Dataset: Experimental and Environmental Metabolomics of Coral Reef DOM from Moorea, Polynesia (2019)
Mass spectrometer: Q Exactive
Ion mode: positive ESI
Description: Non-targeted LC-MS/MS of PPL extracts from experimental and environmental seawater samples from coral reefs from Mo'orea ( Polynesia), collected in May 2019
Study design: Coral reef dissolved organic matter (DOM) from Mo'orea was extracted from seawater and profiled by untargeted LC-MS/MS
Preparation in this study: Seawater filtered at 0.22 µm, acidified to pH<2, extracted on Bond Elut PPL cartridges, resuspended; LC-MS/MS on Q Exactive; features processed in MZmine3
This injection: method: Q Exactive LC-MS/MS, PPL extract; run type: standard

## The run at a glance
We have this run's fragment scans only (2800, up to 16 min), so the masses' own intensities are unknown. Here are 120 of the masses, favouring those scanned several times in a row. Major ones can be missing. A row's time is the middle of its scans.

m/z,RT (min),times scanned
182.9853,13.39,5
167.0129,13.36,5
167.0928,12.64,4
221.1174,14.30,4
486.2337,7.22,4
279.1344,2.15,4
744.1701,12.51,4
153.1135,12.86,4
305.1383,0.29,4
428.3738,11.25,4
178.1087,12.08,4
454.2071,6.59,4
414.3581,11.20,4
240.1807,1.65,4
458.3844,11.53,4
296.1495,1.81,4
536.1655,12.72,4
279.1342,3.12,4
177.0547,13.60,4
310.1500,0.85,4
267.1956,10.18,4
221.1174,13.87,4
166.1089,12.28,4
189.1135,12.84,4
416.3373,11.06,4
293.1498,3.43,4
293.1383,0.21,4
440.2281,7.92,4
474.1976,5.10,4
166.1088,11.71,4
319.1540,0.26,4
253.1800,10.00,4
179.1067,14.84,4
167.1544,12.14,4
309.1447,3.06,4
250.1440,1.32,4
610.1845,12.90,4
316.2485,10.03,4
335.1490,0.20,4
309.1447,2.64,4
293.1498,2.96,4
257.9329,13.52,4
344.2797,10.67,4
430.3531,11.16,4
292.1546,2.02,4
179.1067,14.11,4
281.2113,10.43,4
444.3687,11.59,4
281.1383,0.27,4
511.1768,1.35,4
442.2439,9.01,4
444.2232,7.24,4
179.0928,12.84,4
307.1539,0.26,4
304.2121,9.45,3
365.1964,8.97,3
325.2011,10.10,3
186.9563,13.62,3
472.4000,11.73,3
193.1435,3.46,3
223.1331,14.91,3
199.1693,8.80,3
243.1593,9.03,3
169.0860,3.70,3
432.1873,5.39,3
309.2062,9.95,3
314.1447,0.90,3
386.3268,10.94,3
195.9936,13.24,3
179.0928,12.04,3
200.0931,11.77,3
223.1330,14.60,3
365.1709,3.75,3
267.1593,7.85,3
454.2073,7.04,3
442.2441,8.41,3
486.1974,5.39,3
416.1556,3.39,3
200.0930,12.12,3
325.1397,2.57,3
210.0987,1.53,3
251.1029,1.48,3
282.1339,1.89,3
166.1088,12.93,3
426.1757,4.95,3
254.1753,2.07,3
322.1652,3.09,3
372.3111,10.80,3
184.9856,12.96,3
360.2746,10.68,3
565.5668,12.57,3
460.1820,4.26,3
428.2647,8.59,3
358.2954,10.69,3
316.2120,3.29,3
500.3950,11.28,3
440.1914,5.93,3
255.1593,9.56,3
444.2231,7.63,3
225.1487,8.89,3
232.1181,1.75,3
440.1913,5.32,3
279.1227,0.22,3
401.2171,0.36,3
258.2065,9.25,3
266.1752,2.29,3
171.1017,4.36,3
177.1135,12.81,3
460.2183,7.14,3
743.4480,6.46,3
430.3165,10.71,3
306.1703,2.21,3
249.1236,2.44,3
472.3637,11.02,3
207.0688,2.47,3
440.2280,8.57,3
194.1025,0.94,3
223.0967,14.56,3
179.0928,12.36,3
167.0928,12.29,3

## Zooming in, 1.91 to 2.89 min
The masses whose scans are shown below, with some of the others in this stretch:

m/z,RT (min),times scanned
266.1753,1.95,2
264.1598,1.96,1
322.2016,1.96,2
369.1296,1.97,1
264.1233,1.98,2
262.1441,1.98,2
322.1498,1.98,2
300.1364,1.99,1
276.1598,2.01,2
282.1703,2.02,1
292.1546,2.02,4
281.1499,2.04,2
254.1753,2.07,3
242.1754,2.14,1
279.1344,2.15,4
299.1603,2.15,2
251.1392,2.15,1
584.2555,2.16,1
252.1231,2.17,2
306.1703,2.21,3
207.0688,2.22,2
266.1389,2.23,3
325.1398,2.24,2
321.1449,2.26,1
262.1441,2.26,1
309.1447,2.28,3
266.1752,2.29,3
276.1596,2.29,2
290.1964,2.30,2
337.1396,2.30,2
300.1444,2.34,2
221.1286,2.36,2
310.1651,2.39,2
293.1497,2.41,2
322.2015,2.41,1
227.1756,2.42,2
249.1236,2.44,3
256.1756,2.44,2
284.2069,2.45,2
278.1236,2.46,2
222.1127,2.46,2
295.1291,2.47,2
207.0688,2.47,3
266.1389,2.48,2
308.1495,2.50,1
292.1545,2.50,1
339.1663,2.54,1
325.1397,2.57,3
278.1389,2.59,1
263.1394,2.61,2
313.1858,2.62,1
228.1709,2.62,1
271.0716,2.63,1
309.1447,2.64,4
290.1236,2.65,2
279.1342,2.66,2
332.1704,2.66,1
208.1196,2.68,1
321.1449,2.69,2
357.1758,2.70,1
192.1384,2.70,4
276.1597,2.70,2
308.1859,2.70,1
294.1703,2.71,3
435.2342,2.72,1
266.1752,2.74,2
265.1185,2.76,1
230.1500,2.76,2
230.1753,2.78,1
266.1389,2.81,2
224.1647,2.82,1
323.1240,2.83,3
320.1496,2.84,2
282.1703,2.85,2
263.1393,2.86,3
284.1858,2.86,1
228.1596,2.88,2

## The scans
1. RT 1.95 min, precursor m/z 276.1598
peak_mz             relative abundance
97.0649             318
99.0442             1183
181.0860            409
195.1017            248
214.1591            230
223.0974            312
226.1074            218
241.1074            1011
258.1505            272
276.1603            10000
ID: The ion is C16H22NO3+. (p = 1.00).
Peak assignments: 97.0649 C6H9O+; 99.0442 C5H7O2+; 181.0860 C10H13O3+ (C6H9N lost); 195.1017 C11H15O3+ (C5H7N lost); 214.1591 C15H20N+ (CH2O3 lost); 276.1603 C16H22NO3+ precursor
Ranked candidates for C16H21NO3 [M+H]+: 0.05 O=C1CC2=C(CCCN3CCC4=CCC(O)CC423)CO1; 0.03 Annotinine, CC1CC23C4CCCN2CC2OC2C13C1CC4OC1=O; 0.03 Annotine, CC12CC34C5CCCN3CC=CC4(O)C1CC5OC2=O; 0.89 other

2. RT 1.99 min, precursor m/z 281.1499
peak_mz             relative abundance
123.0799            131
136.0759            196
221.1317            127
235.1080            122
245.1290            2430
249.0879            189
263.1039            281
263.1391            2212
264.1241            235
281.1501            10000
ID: The ion is C14H21N2O4+. (p = 0.99).
Peak assignments: 123.0799 C8H11O+; 136.0759 C8H10NO+; 235.1080 C12H15N2O3+ (C2H6O lost); 245.1290 C14H17N2O2+ (2 H2O lost); 263.1391 C14H19N2O3+ (H2O lost); 264.1241 C14H18NO4+ (NH3 lost); 281.1501 C14H21N2O4+ precursor

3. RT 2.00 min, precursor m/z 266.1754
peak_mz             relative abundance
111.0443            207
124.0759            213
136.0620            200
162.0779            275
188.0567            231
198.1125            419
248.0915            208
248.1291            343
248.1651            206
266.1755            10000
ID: The ion is C15H24NO3+. (p = 0.92).
Peak assignments: 111.0443 C6H7O2+; 124.0759 C7H10NO+; 198.1125 C10H16NO3+ (C5H8 lost); 248.1651 C15H22NO2+ (H2O lost); 266.1755 C15H24NO3+ precursor

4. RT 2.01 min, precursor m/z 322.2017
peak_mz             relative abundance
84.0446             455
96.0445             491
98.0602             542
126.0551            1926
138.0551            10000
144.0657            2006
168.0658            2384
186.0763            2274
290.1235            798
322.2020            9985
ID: The ion is C18H28NO4+. (p = 0.99).
Peak assignments: 84.0446 C4H6NO+; 96.0445 C5H6NO+; 98.0602 C5H8NO+; 126.0551 C6H8NO2+; 138.0551 C7H8NO2+; 144.0657 C6H10NO3+; 168.0658 C8H10NO3+; 186.0763 C8H12NO4+; 322.2020 C18H28NO4+ precursor

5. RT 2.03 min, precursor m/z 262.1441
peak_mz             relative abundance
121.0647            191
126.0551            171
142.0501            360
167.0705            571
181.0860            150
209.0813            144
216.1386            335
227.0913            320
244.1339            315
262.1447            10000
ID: Ion formula probably C15H20NO3+. (p = 0.75).
Peak assignments: 121.0647 C8H9O+; 126.0551 C6H8NO2+; 142.0501 C6H8NO3+; 167.0705 C9H11O3+ (C6H9N lost); 181.0860 C10H13O3+ (C5H7N lost); 216.1386 C14H18NO+ (CH2O2 lost); 244.1339 C15H18NO2+ (H2O lost); 262.1447 C15H20NO3+ precursor
Ranked candidates for C15H19NO3 [M+H]+: 0.10 O=C1CC2C(=CCN3C(=O)CC4CCCCC423)CO1; 0.90 other

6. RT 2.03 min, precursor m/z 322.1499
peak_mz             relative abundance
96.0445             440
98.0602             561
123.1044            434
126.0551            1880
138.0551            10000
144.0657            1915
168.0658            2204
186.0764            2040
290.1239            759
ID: Ion C13H24NO8+, likely [M+H]+ of C13H23NO8; structure open. (p = 0.99).
Peak assignments: 96.0445 C5H6NO+; 98.0602 C5H8NO+; 126.0551 C6H8NO2+; 138.0551 C7H8NO2+; 144.0657 C6H10NO3+; 168.0658 C8H10NO3+; 186.0764 C8H12NO4+; 290.1239 C12H20NO7+ (CH4O lost)

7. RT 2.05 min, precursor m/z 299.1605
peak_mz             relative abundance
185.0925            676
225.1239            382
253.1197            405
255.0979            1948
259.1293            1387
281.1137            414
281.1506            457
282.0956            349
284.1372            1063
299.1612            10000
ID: Ion C14H23N2O5+, likely [M+H]+ of C14H22N2O5; structure open. (p = 0.70).
Peak assignments: 185.0925 C8H13N2O3+; 225.1239 C11H17N2O3+ (C3H6O2 lost); 255.0979 C11H15N2O5+ (C3H8 lost); 259.1293 C11H19N2O5+ (C3H4 lost); 281.1506 C14H21N2O4+ (H2O lost); 284.1372 C13H20N2O5+•; 299.1612 C14H23N2O5+ precursor

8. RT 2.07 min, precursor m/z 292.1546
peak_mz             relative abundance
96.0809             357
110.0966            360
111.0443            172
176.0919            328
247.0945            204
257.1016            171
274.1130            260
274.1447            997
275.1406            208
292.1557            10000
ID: The ion is C16H22NO4+. (p = 0.98).
Peak assignments: 96.0809 C6H10N+; 110.0966 C7H12N+; 111.0443 C6H7O2+; 176.0919 C7H14NO4+; 274.1447 C16H20NO3+ (H2O lost); 292.1557 C16H22NO4+ precursor

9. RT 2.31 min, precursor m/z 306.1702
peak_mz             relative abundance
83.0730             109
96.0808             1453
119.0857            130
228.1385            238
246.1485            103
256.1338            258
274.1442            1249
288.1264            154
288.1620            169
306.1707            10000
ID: Ion C17H24NO4+, likely [M+H]+ of C17H23NO4; structure open. (p = 0.79).
Peak assignments: 96.0808 C6H10N+; 119.0857 C9H11+; 228.1385 C15H18NO+ (C2H6O3 lost); 246.1485 C15H20NO2+ (C2H4O2 lost); 256.1338 C16H18NO2+; 274.1442 C16H20NO3+ (CH4O lost); 306.1707 C17H24NO4+ precursor
Ranked candidates for C17H23NO4 [M+H]+: 0.19 COC1CC=C2CCN3CCCC4(O)COC(=O)C=C4C23C1; 0.81 other

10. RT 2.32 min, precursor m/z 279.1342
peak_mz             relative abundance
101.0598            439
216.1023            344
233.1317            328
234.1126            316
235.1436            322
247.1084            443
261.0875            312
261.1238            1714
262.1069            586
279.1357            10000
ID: The ion is C14H19N2O4+. (p = 0.95).
Peak assignments: 101.0598 C5H9O2+; 216.1023 C13H14NO2+ (CH5NO2 lost); 234.1126 C13H16NO3+ (CH3NO lost); 235.1436 C13H19N2O2+ (CO2 lost); 247.1084 C13H15N2O3+ (CH4O lost); 261.1238 C14H17N2O3+ (H2O lost); 262.1069 C14H16NO4+ (NH3 lost); 279.1357 C14H19N2O4+ precursor

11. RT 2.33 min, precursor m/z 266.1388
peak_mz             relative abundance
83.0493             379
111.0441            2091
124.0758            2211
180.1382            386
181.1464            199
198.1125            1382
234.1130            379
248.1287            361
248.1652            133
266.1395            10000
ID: The ion is C14H20NO4+. (p = 0.99).
Peak assignments: 83.0493 C5H7O+; 111.0441 C6H7O2+; 124.0758 C7H10NO+; 180.1382 C11H18NO+ (C3H2O3 lost); 198.1125 C10H16NO3+ (C4H4O lost); 234.1130 C13H16NO3+ (CH4O lost); 248.1287 C14H18NO3+ (H2O lost); 266.1395 C14H20NO4+ precursor

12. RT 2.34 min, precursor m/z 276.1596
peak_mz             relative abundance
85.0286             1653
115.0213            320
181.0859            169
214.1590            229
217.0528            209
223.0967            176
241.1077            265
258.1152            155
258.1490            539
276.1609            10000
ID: The ion is C16H22NO3+. (p = 1.00).
Peak assignments: 85.0286 C4H5O2+; 181.0859 C10H13O3+ (C6H9N lost); 214.1590 C15H20N+ (CH2O3 lost); 258.1490 C16H20NO2+ (H2O lost); 276.1609 C16H22NO3+ precursor

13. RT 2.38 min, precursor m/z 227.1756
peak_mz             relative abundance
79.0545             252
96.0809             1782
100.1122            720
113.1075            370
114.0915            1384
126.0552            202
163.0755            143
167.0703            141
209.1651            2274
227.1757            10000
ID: The ion is C12H23N2O2+. (p = 0.99).
Peak assignments: 79.0545 C6H7+; 96.0809 C6H10N+; 100.1122 C6H14N+; 113.1075 C6H13N2+; 114.0915 C6H12NO+; 126.0552 C6H8NO2+; 209.1651 C12H21N2O+ (H2O lost); 227.1757 C12H23N2O2+ precursor

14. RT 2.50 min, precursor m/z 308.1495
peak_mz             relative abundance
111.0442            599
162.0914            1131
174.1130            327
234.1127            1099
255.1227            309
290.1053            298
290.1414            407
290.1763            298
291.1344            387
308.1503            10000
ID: The ion is C16H22NO5+. (p = 0.99).
Peak assignments: 111.0442 C6H7O2+; 162.0914 C10H12NO+; 174.1130 C8H16NO3+; 234.1127 C13H16NO3+ (C3H6O2 lost); 255.1227 C13H19O5+ (C3H3N lost); 308.1503 C16H22NO5+ precursor

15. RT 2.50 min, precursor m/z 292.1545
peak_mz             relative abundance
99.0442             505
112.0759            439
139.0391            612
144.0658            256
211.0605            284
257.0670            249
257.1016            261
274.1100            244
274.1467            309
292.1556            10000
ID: The ion is C16H22NO4+. (p = 0.97).
Peak assignments: 99.0442 C5H7O2+; 112.0759 C6H10NO+; 139.0391 C7H7O3+; 144.0658 C6H10NO3+; 292.1556 C16H22NO4+ precursor

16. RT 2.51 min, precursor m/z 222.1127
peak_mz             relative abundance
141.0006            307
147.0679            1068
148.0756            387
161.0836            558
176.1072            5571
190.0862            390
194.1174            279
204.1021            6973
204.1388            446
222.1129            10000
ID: Ion C12H16NO3+, likely [M+H]+ of C12H15NO3; structure open. (p = 0.70).
Peak assignments: 147.0679 C9H9NO+•; 148.0756 C9H10NO+ (C3H6O2 lost); 176.1072 C11H14NO+ (CH2O2 lost); 190.0862 C11H12NO2+ (CH4O lost); 194.1174 C11H16NO2+ (CO lost); 204.1021 C12H14NO2+ (H2O lost); 222.1129 C12H16NO3+ precursor

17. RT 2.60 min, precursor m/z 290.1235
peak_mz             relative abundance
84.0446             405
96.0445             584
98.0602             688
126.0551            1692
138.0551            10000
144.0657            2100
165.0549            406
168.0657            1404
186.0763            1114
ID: The ion is C12H20NO7+. (p = 1.00).
Peak assignments: 84.0446 C4H6NO+; 96.0445 C5H6NO+; 98.0602 C5H8NO+; 126.0551 C6H8NO2+; 138.0551 C7H8NO2+; 144.0657 C6H10NO3+; 165.0549 C9H9O3+; 168.0657 C8H10NO3+; 186.0763 C8H12NO4+

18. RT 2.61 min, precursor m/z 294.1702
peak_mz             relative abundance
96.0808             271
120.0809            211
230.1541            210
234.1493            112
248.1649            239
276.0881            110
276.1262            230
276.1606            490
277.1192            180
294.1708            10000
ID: The ion is C16H24NO4+. (p = 1.00).
Peak assignments: 96.0808 C6H10N+; 120.0809 C8H10N+; 230.1541 C15H20NO+ (CH2O2 + H2O lost); 234.1493 C14H20NO2+ (C2H4O2 lost); 248.1649 C15H22NO2+ (CH2O2 lost); 276.1606 C16H22NO3+ (H2O lost); 294.1708 C16H24NO4+ precursor

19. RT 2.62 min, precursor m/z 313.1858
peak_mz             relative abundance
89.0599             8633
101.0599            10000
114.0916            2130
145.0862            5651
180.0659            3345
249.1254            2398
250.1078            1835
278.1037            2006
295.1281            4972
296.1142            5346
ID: Small ions: 114.0916 C6H12NO+, 101.0599 C5H9O2+, 89.0599 C4H9O2+. Possible markers: 89.0599 (polyethylene glycol unit). No confident formula. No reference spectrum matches.

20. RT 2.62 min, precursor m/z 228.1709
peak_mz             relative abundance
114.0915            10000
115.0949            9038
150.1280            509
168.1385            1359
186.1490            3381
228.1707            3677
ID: Ion formula probably C11H22N3O2+. A better scan would help confirm this. (p = 0.79).
Peak assignments: 114.0915 C6H12NO+; 150.1280 C10H16N+ (CH6N2O2 lost); 168.1385 C10H18NO+ (CH4N2O lost); 186.1490 C10H20NO2+ (CH2N2 lost); 228.1707 C11H22N3O2+ precursor

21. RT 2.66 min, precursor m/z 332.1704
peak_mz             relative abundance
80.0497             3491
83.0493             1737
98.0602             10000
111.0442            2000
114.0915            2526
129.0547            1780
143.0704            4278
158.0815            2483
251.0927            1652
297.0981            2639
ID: The ion is C15H26NO7+. (p = 0.97).
Peak assignments: 80.0497 C5H6N+; 83.0493 C5H7O+; 98.0602 C5H8NO+; 111.0442 C6H7O2+; 114.0915 C6H12NO+; 129.0547 C6H9O3+; 143.0704 C7H11O3+; 158.0815 C7H12NO3+; 251.0927 C13H15O5+

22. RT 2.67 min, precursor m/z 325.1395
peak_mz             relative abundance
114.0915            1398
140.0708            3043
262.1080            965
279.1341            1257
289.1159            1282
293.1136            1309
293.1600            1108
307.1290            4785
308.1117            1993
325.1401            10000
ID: The ion is C15H21N2O6+. (p = 0.99).
Peak assignments: 114.0915 C6H12NO+; 140.0708 C7H10NO2+; 262.1080 C14H16NO4+ (CH5NO2 lost); 279.1341 C14H19N2O4+ (CH2O2 lost); 293.1136 C14H17N2O5+ (CH4O lost); 307.1290 C15H19N2O5+ (H2O lost); 325.1401 C15H21N2O6+ precursor

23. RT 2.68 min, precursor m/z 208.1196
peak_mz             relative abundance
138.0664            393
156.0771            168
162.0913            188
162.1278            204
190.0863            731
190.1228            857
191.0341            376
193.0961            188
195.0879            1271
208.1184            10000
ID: Ion formula probably C9H14N5O+. The call may need more than this one scan.

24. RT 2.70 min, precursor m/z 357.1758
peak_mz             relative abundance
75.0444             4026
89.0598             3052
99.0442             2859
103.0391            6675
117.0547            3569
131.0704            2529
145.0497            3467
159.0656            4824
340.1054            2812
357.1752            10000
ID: Ion C14H29O10+, likely [M+H]+ of C14H28O10; structure open. (p = 0.83).
Peak assignments: 75.0444 C3H7O2+; 89.0598 C4H9O2+; 99.0442 C5H7O2+; 103.0391 C4H7O3+; 117.0547 C5H9O3+; 131.0704 C6H11O3+; 145.0497 C6H9O4+; 159.0656 C7H11O4+; 357.1752 C14H29O10+ precursor

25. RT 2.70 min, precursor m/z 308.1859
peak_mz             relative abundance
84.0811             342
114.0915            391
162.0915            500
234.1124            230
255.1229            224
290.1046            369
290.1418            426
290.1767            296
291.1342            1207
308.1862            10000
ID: Ion formula probably C17H26NO4+. This ion alone may not settle the call.

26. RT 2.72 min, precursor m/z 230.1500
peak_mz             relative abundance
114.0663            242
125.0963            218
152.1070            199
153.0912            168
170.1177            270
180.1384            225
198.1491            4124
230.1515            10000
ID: Small ions: 170.1177 C9H16NO2+, 125.0963 C8H13O+, 114.0663 C4H8N3O+. No confident formula. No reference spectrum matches.

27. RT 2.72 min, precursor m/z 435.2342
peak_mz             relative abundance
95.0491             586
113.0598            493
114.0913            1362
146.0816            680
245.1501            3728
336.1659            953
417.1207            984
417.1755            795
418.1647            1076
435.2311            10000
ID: Small ions: 146.0816 C6H12NO3+, 114.0913 C6H12NO+, 113.0598 C6H9O2+, 95.0491 C6H7O+. Formula candidates: C19H35N2O9+, score 0.22. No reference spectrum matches.

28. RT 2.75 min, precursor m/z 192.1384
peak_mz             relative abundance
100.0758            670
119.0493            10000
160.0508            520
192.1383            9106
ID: The ion is C12H18NO+. (p = 1.00).
Peak assignments: 100.0758 C5H10NO+ (C7H8 lost); 119.0493 C8H7O+ (C4H11N lost); 192.1383 C12H18NO+ precursor

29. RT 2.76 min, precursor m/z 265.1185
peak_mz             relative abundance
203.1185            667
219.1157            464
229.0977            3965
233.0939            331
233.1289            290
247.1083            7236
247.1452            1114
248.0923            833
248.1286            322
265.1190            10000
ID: The ion is C13H17N2O4+. (p = 1.00).
Peak assignments: 203.1185 C12H15N2O+ (CH2O3 lost); 229.0977 C13H13N2O2+ (2 H2O lost); 247.1083 C13H15N2O3+ (H2O lost); 248.0923 C13H14NO4+ (NH3 lost); 265.1190 C13H17N2O4+ precursor

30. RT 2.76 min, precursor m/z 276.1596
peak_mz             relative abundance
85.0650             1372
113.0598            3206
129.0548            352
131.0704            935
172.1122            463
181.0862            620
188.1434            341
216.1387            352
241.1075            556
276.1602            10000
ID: The ion is C16H22NO3+. (p = 0.99).
Peak assignments: 85.0650 C5H9O+; 113.0598 C6H9O2+; 129.0548 C6H9O3+; 131.0704 C6H11O3+; 172.1122 C12H14N+; 181.0862 C10H13O3+ (C6H9N lost); 188.1434 C13H18N+ (C3H4O3 lost); 216.1387 C14H18NO+ (C2H4O2 lost); 276.1602 C16H22NO3+ precursor

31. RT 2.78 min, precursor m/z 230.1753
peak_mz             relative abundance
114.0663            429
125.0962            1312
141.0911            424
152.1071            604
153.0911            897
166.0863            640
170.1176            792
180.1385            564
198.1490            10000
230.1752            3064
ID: Ion C12H24NO3+, likely [M+H]+ of C12H23NO3; structure open. (p = 0.73).
Peak assignments: 125.0962 C8H13O+; 141.0911 C8H13O2+ (C4H11NO lost); 152.1071 C9H14NO+; 153.0911 C9H13O2+; 170.1176 C9H16NO2+ (C3H8O lost); 180.1385 C11H18NO+; 198.1490 C11H20NO2+ (CH4O lost); 230.1752 C12H24NO3+ precursor

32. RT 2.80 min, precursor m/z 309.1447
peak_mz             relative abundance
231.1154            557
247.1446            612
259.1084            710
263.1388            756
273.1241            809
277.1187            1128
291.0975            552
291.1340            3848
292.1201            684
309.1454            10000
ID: The ion is C15H21N2O5+. (p = 1.00).
Peak assignments: 247.1446 C14H19N2O2+ (CH2O3 lost); 259.1084 C14H15N2O3+; 263.1388 C14H19N2O3+ (CH2O2 lost); 273.1241 C15H17N2O3+ (2 H2O lost); 277.1187 C14H17N2O4+ (CH4O lost); 291.1340 C15H19N2O4+ (H2O lost); 309.1454 C15H21N2O5+ precursor

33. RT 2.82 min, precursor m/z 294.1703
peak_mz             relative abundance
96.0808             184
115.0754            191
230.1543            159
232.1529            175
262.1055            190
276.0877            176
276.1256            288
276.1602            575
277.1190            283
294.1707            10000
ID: The ion is C16H24NO4+. (p = 0.94).
Peak assignments: 96.0808 C6H10N+; 115.0754 C6H11O2+; 230.1543 C15H20NO+ (CH2O2 + H2O lost); 276.1602 C16H22NO3+ (H2O lost); 294.1707 C16H24NO4+ precursor

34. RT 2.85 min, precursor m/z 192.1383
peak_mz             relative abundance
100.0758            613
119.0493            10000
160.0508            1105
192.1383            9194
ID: The ion is C12H18NO+. (p = 1.00). Class: Benzene and substituted derivatives.
Peak assignments: 100.0758 C5H10NO+ (C7H8 lost); 119.0493 C8H7O+ (C4H11N lost); 192.1383 C12H18NO+ precursor

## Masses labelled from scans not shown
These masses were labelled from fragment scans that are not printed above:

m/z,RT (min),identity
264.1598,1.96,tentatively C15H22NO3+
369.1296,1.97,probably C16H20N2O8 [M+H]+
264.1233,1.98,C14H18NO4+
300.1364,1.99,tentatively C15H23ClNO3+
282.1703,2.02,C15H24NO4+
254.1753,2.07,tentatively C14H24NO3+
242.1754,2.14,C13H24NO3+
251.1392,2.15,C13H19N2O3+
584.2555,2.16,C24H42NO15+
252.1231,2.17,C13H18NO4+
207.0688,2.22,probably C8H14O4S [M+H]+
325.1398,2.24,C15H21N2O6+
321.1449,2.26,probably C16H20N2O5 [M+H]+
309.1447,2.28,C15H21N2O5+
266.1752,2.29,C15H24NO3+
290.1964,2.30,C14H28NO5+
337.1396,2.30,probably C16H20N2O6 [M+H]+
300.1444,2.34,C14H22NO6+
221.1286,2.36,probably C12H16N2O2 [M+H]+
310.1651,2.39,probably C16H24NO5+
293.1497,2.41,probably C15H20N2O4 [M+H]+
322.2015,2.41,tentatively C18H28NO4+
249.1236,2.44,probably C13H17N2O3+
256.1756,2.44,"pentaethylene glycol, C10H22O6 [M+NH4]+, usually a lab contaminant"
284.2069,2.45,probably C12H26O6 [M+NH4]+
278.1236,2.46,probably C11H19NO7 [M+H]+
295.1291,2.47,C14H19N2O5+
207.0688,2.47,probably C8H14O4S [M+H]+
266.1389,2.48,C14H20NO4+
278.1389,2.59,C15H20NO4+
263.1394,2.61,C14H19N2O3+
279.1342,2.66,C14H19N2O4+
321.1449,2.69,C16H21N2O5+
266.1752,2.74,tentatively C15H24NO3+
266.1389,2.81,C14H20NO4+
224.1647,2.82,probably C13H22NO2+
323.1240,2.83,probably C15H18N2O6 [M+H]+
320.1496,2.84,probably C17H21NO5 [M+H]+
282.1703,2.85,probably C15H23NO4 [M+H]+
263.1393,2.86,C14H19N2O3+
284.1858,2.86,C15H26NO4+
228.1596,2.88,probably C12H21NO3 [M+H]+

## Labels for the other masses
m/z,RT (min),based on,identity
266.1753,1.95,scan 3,C15H24NO3+
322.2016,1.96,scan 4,C18H28NO4+
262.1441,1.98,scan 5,tentatively C15H20NO3+
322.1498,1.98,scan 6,probably C13H23NO8 [M+H]+
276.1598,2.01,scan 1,C16H22NO3+
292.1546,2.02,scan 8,C16H22NO4+
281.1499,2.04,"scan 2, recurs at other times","C14H21N2O4+ (perhaps background, or a peak's tail)"
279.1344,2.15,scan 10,C14H19N2O4+
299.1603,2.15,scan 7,probably C14H22N2O5 [M+H]+
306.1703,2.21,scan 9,probably C17H23NO4 [M+H]+
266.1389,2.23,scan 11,C14H20NO4+
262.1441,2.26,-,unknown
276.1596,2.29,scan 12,C16H22NO3+
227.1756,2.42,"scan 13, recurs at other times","C12H23N2O2+ (perhaps background, or a peak's tail)"
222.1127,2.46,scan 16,probably C12H15NO3 [M+H]+
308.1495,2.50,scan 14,C16H22NO5+
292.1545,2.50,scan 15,C16H22NO4+
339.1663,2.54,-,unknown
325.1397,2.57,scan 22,C15H21N2O6+
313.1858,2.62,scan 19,unknown
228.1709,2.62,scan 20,tentatively C11H22N3O2+
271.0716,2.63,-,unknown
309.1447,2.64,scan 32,C15H21N2O5+
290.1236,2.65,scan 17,C12H20NO7+
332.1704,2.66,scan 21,C15H26NO7+
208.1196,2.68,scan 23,tentatively C9H14N5O+
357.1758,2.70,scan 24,probably C14H28O10 [M+H]+
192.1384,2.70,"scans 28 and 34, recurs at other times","C12H18NO+ (perhaps background, or a peak's tail)"
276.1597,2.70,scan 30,C16H22NO3+
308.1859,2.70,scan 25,tentatively C17H26NO4+
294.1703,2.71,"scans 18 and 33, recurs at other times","C16H24NO4+ (perhaps background, or a peak's tail)"
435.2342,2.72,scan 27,unknown
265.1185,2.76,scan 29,C13H17N2O4+
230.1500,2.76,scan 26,unknown
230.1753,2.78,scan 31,probably C12H23NO3 [M+H]+